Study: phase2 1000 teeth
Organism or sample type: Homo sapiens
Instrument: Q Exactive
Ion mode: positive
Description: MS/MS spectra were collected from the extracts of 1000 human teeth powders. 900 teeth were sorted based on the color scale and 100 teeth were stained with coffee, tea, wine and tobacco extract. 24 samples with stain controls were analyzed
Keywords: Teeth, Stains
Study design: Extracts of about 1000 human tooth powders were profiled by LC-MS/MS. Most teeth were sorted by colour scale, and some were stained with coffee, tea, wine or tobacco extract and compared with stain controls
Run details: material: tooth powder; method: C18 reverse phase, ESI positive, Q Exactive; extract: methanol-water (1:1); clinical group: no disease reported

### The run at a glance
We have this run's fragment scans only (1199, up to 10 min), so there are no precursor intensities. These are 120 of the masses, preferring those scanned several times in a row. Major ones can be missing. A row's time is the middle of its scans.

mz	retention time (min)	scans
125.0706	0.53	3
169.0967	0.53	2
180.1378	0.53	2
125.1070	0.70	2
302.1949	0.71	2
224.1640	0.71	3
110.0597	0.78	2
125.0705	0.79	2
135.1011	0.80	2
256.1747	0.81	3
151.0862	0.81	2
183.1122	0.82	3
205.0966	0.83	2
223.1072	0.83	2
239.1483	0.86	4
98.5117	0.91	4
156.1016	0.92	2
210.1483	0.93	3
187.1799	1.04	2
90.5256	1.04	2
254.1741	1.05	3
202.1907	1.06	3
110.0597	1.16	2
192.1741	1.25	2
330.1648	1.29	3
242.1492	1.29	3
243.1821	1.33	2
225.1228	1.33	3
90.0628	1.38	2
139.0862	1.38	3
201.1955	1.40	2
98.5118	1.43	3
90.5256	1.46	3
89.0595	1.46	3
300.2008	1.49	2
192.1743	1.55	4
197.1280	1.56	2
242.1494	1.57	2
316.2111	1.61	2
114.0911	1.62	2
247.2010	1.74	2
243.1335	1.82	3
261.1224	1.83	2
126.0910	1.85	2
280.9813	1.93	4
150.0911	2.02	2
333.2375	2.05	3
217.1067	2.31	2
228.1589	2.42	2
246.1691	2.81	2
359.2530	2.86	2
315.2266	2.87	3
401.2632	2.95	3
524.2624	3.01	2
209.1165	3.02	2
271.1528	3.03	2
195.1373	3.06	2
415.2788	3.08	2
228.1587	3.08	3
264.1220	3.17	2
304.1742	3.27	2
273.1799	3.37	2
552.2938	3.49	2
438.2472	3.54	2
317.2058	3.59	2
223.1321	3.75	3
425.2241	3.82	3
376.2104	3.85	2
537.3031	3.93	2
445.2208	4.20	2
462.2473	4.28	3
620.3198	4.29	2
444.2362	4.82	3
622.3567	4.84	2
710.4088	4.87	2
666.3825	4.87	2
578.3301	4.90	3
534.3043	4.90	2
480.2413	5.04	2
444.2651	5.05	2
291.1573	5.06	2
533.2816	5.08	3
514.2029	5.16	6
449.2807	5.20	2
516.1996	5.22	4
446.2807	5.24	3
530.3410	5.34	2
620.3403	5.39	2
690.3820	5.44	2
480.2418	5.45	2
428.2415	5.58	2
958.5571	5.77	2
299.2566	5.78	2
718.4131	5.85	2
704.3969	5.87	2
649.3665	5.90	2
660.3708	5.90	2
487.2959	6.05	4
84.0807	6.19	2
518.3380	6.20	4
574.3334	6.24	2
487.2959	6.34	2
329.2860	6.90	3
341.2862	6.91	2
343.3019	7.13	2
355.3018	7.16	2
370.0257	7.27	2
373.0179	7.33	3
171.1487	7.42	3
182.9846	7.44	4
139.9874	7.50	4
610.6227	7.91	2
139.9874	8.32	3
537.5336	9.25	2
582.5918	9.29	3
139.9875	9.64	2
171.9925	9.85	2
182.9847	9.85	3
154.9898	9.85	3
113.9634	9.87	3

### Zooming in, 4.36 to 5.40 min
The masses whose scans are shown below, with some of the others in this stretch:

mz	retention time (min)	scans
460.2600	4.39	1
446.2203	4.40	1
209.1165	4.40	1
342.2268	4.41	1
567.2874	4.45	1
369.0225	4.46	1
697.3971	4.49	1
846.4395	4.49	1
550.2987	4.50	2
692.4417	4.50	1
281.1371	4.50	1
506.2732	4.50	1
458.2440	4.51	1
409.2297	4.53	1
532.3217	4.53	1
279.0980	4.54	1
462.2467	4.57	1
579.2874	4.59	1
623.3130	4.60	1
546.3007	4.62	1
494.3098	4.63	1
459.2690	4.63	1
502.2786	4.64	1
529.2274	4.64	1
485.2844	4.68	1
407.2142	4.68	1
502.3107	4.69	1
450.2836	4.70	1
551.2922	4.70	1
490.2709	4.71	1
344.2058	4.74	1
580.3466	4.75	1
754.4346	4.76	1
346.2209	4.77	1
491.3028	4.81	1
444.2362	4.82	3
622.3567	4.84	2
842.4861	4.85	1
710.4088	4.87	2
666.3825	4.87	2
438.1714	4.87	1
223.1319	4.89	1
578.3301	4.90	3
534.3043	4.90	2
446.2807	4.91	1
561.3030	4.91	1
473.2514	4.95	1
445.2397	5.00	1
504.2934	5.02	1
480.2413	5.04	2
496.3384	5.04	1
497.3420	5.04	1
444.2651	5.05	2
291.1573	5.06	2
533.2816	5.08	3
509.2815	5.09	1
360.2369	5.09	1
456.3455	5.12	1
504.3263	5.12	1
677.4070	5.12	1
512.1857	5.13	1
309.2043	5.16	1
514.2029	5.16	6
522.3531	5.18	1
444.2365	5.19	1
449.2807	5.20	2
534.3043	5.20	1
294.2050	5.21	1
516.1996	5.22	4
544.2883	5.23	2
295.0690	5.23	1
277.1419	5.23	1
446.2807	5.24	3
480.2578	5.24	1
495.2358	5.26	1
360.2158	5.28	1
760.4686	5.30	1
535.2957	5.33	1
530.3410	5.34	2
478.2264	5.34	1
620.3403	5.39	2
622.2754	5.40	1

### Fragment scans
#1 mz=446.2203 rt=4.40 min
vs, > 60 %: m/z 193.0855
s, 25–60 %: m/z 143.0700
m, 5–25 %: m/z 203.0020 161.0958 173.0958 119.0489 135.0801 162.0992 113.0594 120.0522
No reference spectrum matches. Formula: undetermined. Fragments with one fitting formula: 143.0700 C7H11O3+, 135.0801 C9H11O+, 113.0594 C6H9O2+.

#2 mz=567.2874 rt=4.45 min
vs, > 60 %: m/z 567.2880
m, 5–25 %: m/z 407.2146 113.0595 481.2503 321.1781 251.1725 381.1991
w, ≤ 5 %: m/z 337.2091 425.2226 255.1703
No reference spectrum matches. Formula: undetermined. Fragments with one fitting formula: 113.0595 C6H9O2+.

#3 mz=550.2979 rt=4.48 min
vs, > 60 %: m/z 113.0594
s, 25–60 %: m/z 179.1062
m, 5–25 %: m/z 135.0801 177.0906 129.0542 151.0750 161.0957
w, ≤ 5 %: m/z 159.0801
Likely formula C29H40O9 ([M+NH4]+, ion C29H44NO9+). Confidence 0.75.
Peak assignments:
- 113.0594 C6H9O2+
- 129.0542 C6H9O3+
- 135.0801 C9H11O+
- 151.0750 C9H11O2+
- 159.0801 C11H11O+
- 161.0957 C11H13O+
- 177.0906 C11H13O2+
- 179.1062 C11H15O2+

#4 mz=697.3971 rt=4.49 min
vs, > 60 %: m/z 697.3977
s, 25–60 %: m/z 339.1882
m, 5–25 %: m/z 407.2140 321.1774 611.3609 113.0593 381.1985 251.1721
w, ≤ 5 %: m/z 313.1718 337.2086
Tentative composition C32H58N4NaO11+. Confidence 0.53.
Peak assignments:
- 113.0593 C6H9O2+
- 251.1721 C12H24N2NaO2+
- 339.1882 C15H28N2NaO5+
- 697.3977 C32H58N4NaO11+ precursor

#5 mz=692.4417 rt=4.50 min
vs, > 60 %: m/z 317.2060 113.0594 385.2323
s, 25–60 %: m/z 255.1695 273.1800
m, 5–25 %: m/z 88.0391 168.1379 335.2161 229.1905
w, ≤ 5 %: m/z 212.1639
Likely formula C32H58N4O11 ([M+NH4]+, ion C32H62N5O11+). Confidence 0.84. Class: Carboxylic acids and derivatives.
Peak assignments:
- 88.0391 C3H6NO2+
- 113.0594 C6H9O2+
- 168.1379 C10H18NO+
- 212.1639 C12H22NO2+
- 229.1905 C12H25N2O2+
- 255.1695 C13H23N2O3+
- 273.1800 C13H25N2O4+
- 317.2060 C15H29N2O5+
- 335.2161 C15H31N2O6+
- 385.2323 C19H33N2O6+

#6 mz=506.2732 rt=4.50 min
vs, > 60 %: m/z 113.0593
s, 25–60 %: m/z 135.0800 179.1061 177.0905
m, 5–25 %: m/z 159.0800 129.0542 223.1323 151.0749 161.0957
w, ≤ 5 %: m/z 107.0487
Likely formula C27H36O8 ([M+NH4]+, ion C27H40NO8+). Confidence 0.95.
Peak assignments:
- 113.0593 C6H9O2+
- 129.0542 C6H9O3+
- 135.0800 C9H11O+
- 151.0749 C9H11O2+
- 159.0800 C11H11O+
- 161.0957 C11H13O+
- 177.0905 C11H13O2+
- 179.1061 C11H15O2+
- 223.1323 C13H19O3+

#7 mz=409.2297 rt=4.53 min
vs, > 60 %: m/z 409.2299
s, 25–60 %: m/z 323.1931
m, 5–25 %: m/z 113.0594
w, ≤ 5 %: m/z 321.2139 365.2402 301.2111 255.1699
Likely formula C19H34N2O6 ([M+Na]+, ion C19H34N2NaO6+). Confidence 0.95. Class: Carboxylic acids and derivatives.
Peak assignments:
- 113.0594 C6H9O2+
- 301.2111 C15H29N2O4+ loss of C4H5NaO2
- 321.2139 C16H30N2NaO3+ loss of C3H4O3
- 323.1931 C15H28N2NaO4+ loss of C4H6O2
- 365.2402 C18H34N2NaO4+ loss of CO2
- 409.2299 C19H34N2NaO6+ precursor

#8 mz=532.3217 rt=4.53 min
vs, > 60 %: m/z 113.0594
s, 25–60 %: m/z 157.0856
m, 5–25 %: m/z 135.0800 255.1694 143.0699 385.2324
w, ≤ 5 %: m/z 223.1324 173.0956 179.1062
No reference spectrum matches. Ranked ion formulas (unconfirmed): C25H46N3O9+ 0.10. Fragments with one fitting formula: 157.0856 C8H13O3+, 143.0699 C7H11O3+, 135.0800 C9H11O+, 113.0594 C6H9O2+.

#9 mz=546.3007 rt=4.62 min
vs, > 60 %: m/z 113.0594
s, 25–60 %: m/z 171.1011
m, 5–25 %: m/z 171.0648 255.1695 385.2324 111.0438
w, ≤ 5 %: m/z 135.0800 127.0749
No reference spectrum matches. Ranked ion formulas (unconfirmed): C25H44N3O10+ 0.21. Fragments with one fitting formula: 171.1011 C9H15O3+, 171.0648 C8H11O4+, 113.0594 C6H9O2+, 111.0438 C6H7O2+.

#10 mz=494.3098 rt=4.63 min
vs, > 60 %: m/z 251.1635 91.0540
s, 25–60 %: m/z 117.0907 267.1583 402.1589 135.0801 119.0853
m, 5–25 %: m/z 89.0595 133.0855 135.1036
Likely formula C27H40O7 ([M+NH4]+, ion C27H44NO7+). Confidence 0.99. Class: Benzene and substituted derivatives.
Peak assignments:
- 91.0540 C7H7+
- 117.0907 C6H13O2+
- 119.0853 C9H11+
- 135.0801 C9H11O+
- 251.1635 C15H23O3+
- 267.1583 C15H23O4+

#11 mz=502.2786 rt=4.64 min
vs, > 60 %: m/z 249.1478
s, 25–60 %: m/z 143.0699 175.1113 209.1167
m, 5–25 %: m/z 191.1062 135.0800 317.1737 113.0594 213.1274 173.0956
Likely formula C28H36O7 ([M+NH4]+, ion C28H40NO7+). Confidence 0.99. Class: Benzene and substituted derivatives.
Peak assignments:
- 113.0594 C6H9O2+
- 135.0800 C9H11O+
- 143.0699 C7H11O3+
- 173.0956 C12H13O+
- 175.1113 C12H15O+
- 191.1062 C12H15O2+
- 209.1167 C12H17O3+
- 213.1274 C15H17O+
- 249.1478 C15H21O3+
- 317.1737 C19H25O4+ loss of C9H15NO3

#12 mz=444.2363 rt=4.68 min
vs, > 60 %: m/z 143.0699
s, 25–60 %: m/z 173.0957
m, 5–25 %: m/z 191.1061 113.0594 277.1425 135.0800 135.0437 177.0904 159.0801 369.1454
Likely formula C25H30O6 ([M+NH4]+, ion C25H34NO6+). Confidence 0.99. Class: Benzene and substituted derivatives.
Structure candidates for C25H30O6 [M+NH4]+, most likely first:
- C=C(C)C(=O)OCC(O)COc1ccc(C(C)(C)c2ccc(OCC3CO3)cc2)cc1 (0.49)
- none of these (0.51)
Peak assignments:
- 113.0594 C6H9O2+
- 135.0437 C8H7O2+
- 135.0800 C9H11O+
- 143.0699 C7H11O3+
- 159.0801 C11H11O+
- 173.0957 C12H13O+
- 177.0904 C11H13O2+
- 191.1061 C12H15O2+
- 277.1425 C16H21O4+ loss of C9H13NO2

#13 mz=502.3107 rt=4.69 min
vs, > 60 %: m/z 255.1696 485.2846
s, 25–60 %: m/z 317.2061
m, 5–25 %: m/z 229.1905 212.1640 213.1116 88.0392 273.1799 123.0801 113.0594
Ion formula C24H44N3O8+; adduct and structure open. Confidence 0.94.
Peak assignments:
- 88.0392 C3H6NO2+
- 113.0594 C6H9O2+
- 123.0801 C8H11O+
- 212.1640 C12H22NO2+
- 213.1116 C11H17O4+
- 229.1905 C12H25N2O2+
- 255.1696 C13H23N2O3+
- 273.1799 C13H25N2O4+
- 317.2061 C15H29N2O5+ loss of C9H15NO3
- 485.2846 C24H41N2O8+ loss of NH3

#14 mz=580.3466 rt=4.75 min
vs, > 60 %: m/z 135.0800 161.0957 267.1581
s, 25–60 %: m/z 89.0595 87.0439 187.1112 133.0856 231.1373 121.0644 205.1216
Tentative composition C31H50NO9+. Confidence 0.87.
Peak assignments:
- 87.0439 C4H7O2+
- 121.0644 C8H9O+
- 135.0800 C9H11O+
- 161.0957 C11H13O+
- 187.1112 C13H15O+
- 205.1216 C13H17O2+
- 231.1373 C15H19O2+
- 267.1581 C15H23O4+

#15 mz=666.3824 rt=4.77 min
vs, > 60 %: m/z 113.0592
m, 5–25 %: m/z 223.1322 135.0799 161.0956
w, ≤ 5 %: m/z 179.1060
Likely formula C35H52O11 ([M+NH4]+, ion C35H56NO11+). Confidence 0.85. Class: Benzene and substituted derivatives.
Structure candidates for C35H52O11 [M+NH4]+, most likely first:
- C=C(C)C(=O)OCCOCCOCCOc1ccc(C(C)(C)c2ccc(OCCOCCOCCOCCOCCO)cc2)cc1 (in silico) (0.08)
- C=C(C)C(=O)OCCOCCOCCOCCOCCOCCOc1ccc(C(C)(C)c2ccc(OCCOCCO)cc2)cc1 (in silico) (0.05)
- none of these (0.87)
Peak assignments:
- 113.0592 C6H9O2+
- 135.0799 C9H11O+
- 161.0956 C11H13O+
- 179.1060 C11H15O2+
- 223.1322 C13H19O3+

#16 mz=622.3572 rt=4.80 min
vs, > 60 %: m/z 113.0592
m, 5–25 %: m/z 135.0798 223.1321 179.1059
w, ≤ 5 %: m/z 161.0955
Tentative composition C33H52NO10+. Confidence 0.65.
Structure candidates for C33H48O10 [M+NH4]+, most likely first:
- C=C(C)C(=O)OCCOCCOCCOc1ccc(C(C)(C)c2ccc(OCCOCCOCCOCCO)cc2)cc1 (in silico) (0.15)
- none of these (0.85)
Peak assignments:
- 113.0592 C6H9O2+
- 135.0798 C9H11O+
- 161.0955 C11H13O+
- 179.1059 C11H15O2+
- 223.1321 C13H19O3+

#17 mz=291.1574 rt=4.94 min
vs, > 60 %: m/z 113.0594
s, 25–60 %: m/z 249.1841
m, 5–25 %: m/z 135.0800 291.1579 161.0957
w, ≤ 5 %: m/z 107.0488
Tentative composition C17H23O4+. May be an in-source fragment. Confidence 0.75.
Peak assignments:
- 113.0594 C6H9O2+ loss of C11H14O2
- 135.0800 C9H11O+ loss of C8H12O3
- 161.0957 C11H13O+ loss of C6H10O3
- 291.1579 C17H23O4+ precursor

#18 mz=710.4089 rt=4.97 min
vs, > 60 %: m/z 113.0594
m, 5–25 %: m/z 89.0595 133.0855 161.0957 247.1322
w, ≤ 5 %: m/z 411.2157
Likely formula C37H56O12 ([M+NH4]+, ion C37H60NO12+). Confidence 0.89. Class: Benzene and substituted derivatives.
Peak assignments:
- 89.0595 C4H9O2+
- 113.0594 C6H9O2+
- 133.0855 C6H13O3+
- 161.0957 C11H13O+
- 247.1322 C15H19O3+

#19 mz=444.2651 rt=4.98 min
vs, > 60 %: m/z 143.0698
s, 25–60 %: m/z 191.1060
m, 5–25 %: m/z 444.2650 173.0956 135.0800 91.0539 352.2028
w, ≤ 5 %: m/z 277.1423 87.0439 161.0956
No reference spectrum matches. Ranked ion formulas (unconfirmed): C26H39NO3P+ 0.21. Fragments with one fitting formula: 143.0698 C7H11O3+, 135.0800 C9H11O+, 91.0539 C7H7+.

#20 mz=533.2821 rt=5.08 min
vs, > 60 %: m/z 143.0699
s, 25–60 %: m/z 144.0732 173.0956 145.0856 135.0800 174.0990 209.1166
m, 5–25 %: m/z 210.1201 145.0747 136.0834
Tentative composition C28H41N2O8+. Another ion of the same compound would help confirm this. Confidence 0.53.
Peak assignments:
- 135.0800 C9H11O+
- 143.0699 C7H11O3+
- 145.0856 C7H13O3+
- 173.0956 C12H13O+
- 209.1166 C12H17O3+

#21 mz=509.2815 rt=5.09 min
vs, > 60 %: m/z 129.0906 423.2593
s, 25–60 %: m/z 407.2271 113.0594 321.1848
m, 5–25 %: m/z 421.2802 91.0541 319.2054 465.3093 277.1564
Likely formula C24H42N2O8 ([M+Na]+, ion C24H42N2NaO8+). Confidence 0.83. Class: Carboxylic acids and derivatives. A better scan would help confirm this.
Peak assignments:
- 91.0541 C7H7+
- 113.0594 C6H9O2+
- 129.0906 C7H13O2+
- 319.2054 C23H27O+
- 321.1848 C22H25O2+
- 407.2271 C20H34NNaO6+•
- 421.2802 C21H41O8+ loss of C3HN2Na

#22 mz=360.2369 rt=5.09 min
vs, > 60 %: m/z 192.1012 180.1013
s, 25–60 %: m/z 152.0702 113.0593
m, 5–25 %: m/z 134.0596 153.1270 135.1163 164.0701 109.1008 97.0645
Tentative composition C18H34NO6+. Confidence 0.51.
Peak assignments:
- 97.0645 C6H9O+
- 109.1008 C8H13+
- 113.0593 C6H9O2+
- 134.0596 C8H8NO+
- 135.1163 C10H15+
- 152.0702 C8H10NO2+
- 153.1270 C10H17O+
- 164.0701 C9H10NO2+
- 180.1013 C10H14NO2+
- 192.1012 C11H14NO2+

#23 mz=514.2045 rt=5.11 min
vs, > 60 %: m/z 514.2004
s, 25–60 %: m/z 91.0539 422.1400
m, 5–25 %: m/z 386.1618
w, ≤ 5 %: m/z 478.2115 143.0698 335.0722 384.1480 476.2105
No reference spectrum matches. Formula: undetermined. Fragments with one fitting formula: 143.0698 C7H11O3+, 91.0539 C7H7+. Possible markers: 91.0539 (benzyl or tropylium).

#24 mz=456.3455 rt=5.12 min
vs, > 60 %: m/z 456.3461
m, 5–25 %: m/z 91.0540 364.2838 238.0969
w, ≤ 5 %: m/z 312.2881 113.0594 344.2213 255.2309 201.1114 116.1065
Likely formula C29H46NO3 ([M]+, ion C29H46NO3+). Confidence 0.87.
Structure candidates for C29H46NO3 [M]+, most likely first:
- CC(C)(C)CC(C)(C)c1ccc(OCCOCCOCC[N+](C)(C)Cc2ccccc2)cc1 (in silico) (0.21)
- none of these (0.79)
Peak assignments:
- 91.0540 C7H7+
- 113.0594 C6H9O2+
- 116.1065 C6H14NO+
- 255.2309 C16H31O2+
- 312.2881 C19H38NO2+ loss of C10H8O
- 344.2213 C21H30NO3+ loss of C8H16
- 364.2838 C22H38NO3+ loss of C7H8
- 456.3461 C29H46NO3+ precursor

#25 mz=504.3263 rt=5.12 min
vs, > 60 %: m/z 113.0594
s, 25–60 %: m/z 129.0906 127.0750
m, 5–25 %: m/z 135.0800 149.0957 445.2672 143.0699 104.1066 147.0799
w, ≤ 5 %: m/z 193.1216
Likely formula C24H42N2O8 ([M+NH4]+, ion C24H46N3O8+). Another ion of the same compound would help confirm this. Confidence 0.79.
Peak assignments:
- 104.1066 C5H14NO+
- 113.0594 C6H9O2+
- 127.0750 C7H11O2+
- 129.0906 C7H13O2+
- 135.0800 C9H11O+
- 143.0699 C7H11O3+
- 147.0799 C10H11O+
- 149.0957 C10H13O+
- 193.1216 C12H17O2+

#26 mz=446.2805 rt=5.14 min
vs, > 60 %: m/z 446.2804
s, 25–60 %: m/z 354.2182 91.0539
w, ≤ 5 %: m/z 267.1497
[M]+ of C27H41ClNO2; best candidate, uncertain: Strepthonium A, CC(C)(C)CC(C)(C)c1ccc(OCCOCC[N+](C)(C)Cc2ccccc2)c(Cl)c1. Confidence 0.65.
Structure candidates for C27H41ClNO2 [M]+, most likely first:
- Strepthonium A, CC(C)(C)CC(C)(C)c1ccc(OCCOCC[N+](C)(C)Cc2ccccc2)c(Cl)c1 (0.65)
- none of these (0.35)
Peak assignments:
- 91.0539 C7H7+
- 267.1497 C16H24ClO+ loss of C11H17NO
- 354.2182 C20H33ClNO2+ loss of C7H8
- 446.2804 C27H41ClNO2+ precursor

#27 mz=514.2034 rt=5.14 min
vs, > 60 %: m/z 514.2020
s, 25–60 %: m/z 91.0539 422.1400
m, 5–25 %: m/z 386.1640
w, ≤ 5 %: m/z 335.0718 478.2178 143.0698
Tentative composition C25H33NNaO9+. Another ion of the same compound would help confirm this. Confidence 0.53.
Peak assignments:
- 91.0539 C7H7+
- 335.0718 C14H16NaO8+ loss of C11H17NO
- 422.1400 C18H25NNaO9+ loss of C7H8
- 514.2020 C25H33NNaO9+ precursor

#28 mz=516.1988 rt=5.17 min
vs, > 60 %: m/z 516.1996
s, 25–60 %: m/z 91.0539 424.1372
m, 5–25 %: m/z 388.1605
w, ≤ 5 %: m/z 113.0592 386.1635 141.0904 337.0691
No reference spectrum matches. Ranked ion formulas (unconfirmed): C22H34N3O9S+ 0.09. Fragments with one fitting formula: 141.0904 C8H13O2+, 113.0592 C6H9O2+, 91.0539 C7H7+. Possible markers: 91.0539 (benzyl or tropylium).

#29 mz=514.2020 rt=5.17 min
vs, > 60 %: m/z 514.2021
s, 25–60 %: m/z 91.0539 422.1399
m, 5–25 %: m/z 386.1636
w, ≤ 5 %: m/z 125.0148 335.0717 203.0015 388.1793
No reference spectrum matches. Ranked ion formulas (unconfirmed): C22H32N3O11+ 0.28. Fragments with one fitting formula: 91.0539 C7H7+. Possible markers: 91.0539 (benzyl or tropylium).

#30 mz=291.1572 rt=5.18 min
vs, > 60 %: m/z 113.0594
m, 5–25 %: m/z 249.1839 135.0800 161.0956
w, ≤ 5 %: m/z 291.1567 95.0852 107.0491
Tentative composition C17H23O4+. May be an in-source fragment. Confidence 0.80.
Peak assignments:
- 113.0594 C6H9O2+ loss of C11H14O2
- 135.0800 C9H11O+ loss of C8H12O3
- 161.0956 C11H13O+ loss of C6H10O3
- 291.1567 C17H23O4+ precursor

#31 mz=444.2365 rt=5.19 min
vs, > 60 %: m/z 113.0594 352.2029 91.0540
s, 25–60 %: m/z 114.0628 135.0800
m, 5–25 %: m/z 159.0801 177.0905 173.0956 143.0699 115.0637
Tentative composition C25H34NO6+. Confidence 0.66.
Peak assignments:
- 91.0540 C7H7+
- 113.0594 C6H9O2+
- 135.0800 C9H11O+
- 143.0699 C7H11O3+
- 159.0801 C11H11O+
- 173.0956 C12H13O+
- 177.0905 C11H13O2+
- 352.2029 C23H28O3+•

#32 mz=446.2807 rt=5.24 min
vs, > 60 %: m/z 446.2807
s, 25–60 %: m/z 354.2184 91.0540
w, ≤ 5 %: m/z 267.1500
[M]+ of C27H41ClNO2; best candidate, uncertain: Strepthonium A, CC(C)(C)CC(C)(C)c1ccc(OCCOCC[N+](C)(C)Cc2ccccc2)c(Cl)c1. Confidence 0.65.
Structure candidates for C27H41ClNO2 [M]+, most likely first:
- Strepthonium A, CC(C)(C)CC(C)(C)c1ccc(OCCOCC[N+](C)(C)Cc2ccccc2)c(Cl)c1 (0.65)
- none of these (0.35)
Peak assignments:
- 91.0540 C7H7+
- 267.1500 C16H24ClO+ loss of C11H17NO
- 354.2184 C20H33ClNO2+ loss of C7H8
- 446.2807 C27H41ClNO2+ precursor

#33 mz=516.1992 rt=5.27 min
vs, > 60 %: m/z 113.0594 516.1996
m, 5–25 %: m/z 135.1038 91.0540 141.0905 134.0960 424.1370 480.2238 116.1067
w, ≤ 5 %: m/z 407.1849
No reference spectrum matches. Formula: undetermined. Fragments with one fitting formula: 141.0905 C8H13O2+, 134.0960 C9H12N+, 116.1067 C6H14NO+, 113.0594 C6H9O2+, 91.0540 C7H7+. Possible markers: 91.0540 (benzyl or tropylium).

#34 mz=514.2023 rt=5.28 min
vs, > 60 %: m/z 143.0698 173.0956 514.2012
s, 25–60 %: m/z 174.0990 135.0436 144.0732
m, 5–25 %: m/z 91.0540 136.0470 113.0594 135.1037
Tentative composition C25H33NNaO9+. Another ion of the same compound would help confirm this. Confidence 0.77.
Peak assignments:
- 91.0540 C7H7+
- 113.0594 C6H9O2+
- 135.0436 C8H7O2+
- 135.1037 C9H13N+•
- 143.0698 C7H11O3+
- 173.0956 C12H13O+
- 514.2012 C25H33NNaO9+ precursor

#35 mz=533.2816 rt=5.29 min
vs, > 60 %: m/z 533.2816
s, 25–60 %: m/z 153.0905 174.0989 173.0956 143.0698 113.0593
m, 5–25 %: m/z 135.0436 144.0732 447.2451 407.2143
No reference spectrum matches. Formula: undetermined. Fragments with one fitting formula: 143.0698 C7H11O3+, 113.0593 C6H9O2+.

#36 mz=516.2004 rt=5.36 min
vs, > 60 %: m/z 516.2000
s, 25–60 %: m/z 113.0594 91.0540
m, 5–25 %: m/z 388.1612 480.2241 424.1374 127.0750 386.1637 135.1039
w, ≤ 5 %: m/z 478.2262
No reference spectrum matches. Formula: undetermined. Precursor loses HCl to 480.2241. Fragments with one fitting formula: 127.0750 C7H11O2+, 113.0594 C6H9O2+, 91.0540 C7H7+. Possible markers: 91.0540 (benzyl or tropylium).

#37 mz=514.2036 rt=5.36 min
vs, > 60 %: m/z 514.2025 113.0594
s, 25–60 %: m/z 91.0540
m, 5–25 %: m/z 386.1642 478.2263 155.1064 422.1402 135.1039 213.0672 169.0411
Tentative composition C25H33NNaO9+. Another ion of the same compound would help confirm this. Confidence 0.89.
Peak assignments:
- 91.0540 C7H7+
- 113.0594 C6H9O2+
- 155.1064 C9H15O2+
- 422.1402 C18H25NNaO9+ loss of C7H8
- 514.2025 C25H33NNaO9+ precursor

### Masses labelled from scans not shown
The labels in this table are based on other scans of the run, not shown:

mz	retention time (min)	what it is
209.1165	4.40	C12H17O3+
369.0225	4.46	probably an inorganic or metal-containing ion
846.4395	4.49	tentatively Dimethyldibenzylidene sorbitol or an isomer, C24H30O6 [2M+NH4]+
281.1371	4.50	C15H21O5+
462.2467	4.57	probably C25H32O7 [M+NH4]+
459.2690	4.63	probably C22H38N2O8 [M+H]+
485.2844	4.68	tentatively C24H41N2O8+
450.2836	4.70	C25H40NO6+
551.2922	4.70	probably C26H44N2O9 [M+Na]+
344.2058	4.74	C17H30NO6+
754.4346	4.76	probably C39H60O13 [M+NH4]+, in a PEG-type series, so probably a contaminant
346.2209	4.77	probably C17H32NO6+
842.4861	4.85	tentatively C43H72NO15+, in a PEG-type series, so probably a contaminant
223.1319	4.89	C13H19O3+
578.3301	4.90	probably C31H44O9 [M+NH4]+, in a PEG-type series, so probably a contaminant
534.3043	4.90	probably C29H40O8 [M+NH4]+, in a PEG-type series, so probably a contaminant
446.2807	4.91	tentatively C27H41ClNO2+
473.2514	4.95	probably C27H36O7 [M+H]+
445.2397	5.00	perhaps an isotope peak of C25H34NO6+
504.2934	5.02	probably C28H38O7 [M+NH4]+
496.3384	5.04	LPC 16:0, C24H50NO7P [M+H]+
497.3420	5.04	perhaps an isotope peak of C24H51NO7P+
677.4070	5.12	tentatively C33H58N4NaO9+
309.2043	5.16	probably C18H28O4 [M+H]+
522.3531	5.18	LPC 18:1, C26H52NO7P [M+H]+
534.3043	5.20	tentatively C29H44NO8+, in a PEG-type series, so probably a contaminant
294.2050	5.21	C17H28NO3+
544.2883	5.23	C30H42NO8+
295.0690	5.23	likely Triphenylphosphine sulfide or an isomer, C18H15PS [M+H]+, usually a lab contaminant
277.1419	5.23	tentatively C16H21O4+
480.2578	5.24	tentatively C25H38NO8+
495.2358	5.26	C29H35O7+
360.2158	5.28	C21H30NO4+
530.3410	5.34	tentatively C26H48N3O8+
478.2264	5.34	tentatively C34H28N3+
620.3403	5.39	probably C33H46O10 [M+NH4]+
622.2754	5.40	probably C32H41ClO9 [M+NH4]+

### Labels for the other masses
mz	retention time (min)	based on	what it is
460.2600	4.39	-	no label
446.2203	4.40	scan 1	no label
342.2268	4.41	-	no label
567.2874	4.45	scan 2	no label
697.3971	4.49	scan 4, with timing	probably [M+Na]+ of the molecule that gives 692.4417 (C32H58N4O11)
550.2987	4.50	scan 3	probably C29H40O9 [M+NH4]+
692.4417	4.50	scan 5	probably C32H58N4O11 [M+NH4]+
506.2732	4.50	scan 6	probably C27H36O8 [M+NH4]+
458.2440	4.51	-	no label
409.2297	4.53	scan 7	probably C19H34N2O6 [M+Na]+
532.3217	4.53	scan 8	no label
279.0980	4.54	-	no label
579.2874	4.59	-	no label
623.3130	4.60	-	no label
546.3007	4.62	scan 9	no label
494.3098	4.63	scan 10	probably C27H40O7 [M+NH4]+
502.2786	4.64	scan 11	probably C28H36O7 [M+NH4]+
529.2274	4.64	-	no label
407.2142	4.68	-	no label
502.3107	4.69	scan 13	C24H44N3O8+
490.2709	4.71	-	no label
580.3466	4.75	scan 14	tentatively C31H50NO9+
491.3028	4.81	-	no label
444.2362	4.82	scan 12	probably C25H30O6 [M+NH4]+
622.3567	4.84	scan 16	tentatively C33H52NO10+, in a PEG-type series, so probably a contaminant
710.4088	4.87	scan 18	probably C37H56O12 [M+NH4]+, in a PEG-type series, so probably a contaminant
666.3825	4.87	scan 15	probably C35H52O11 [M+NH4]+, in a PEG-type series, so probably a contaminant
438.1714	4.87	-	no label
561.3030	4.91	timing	probably [M+H]+ of the molecule that gives 578.3301 (C31H44O9), in a PEG-type series, so probably a contaminant
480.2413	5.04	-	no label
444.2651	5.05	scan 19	no label
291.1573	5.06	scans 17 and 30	tentatively C17H23O4+
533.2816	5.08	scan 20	tentatively C28H41N2O8+
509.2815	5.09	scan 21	probably C24H42N2O8 [M+Na]+
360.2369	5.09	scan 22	tentatively C18H34NO6+
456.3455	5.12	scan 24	probably C29H46NO3 [M]+
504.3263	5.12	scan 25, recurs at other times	probably C24H42N2O8 [M+NH4]+ (perhaps background, or a peak's tail)
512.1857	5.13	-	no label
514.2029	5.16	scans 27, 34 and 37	tentatively C25H33NNaO9+
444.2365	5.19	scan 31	tentatively C25H34NO6+
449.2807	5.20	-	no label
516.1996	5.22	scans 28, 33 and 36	no label
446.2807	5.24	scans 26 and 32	tentatively Strepthonium A, C27H41ClNO2 [M]+
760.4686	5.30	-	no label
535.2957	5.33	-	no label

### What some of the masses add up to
- At 4.50 min, 2 masses probably come from one molecule, C32H58N4O11: 692.4417 [M+NH4]+ and 697.3971 [M+Na]+.
- At 4.90 min, 2 masses probably come from one molecule, C31H44O9, in a PEG-type series, so probably a contaminant: 578.3301 [M+NH4]+ and 561.3030 [M+H]+.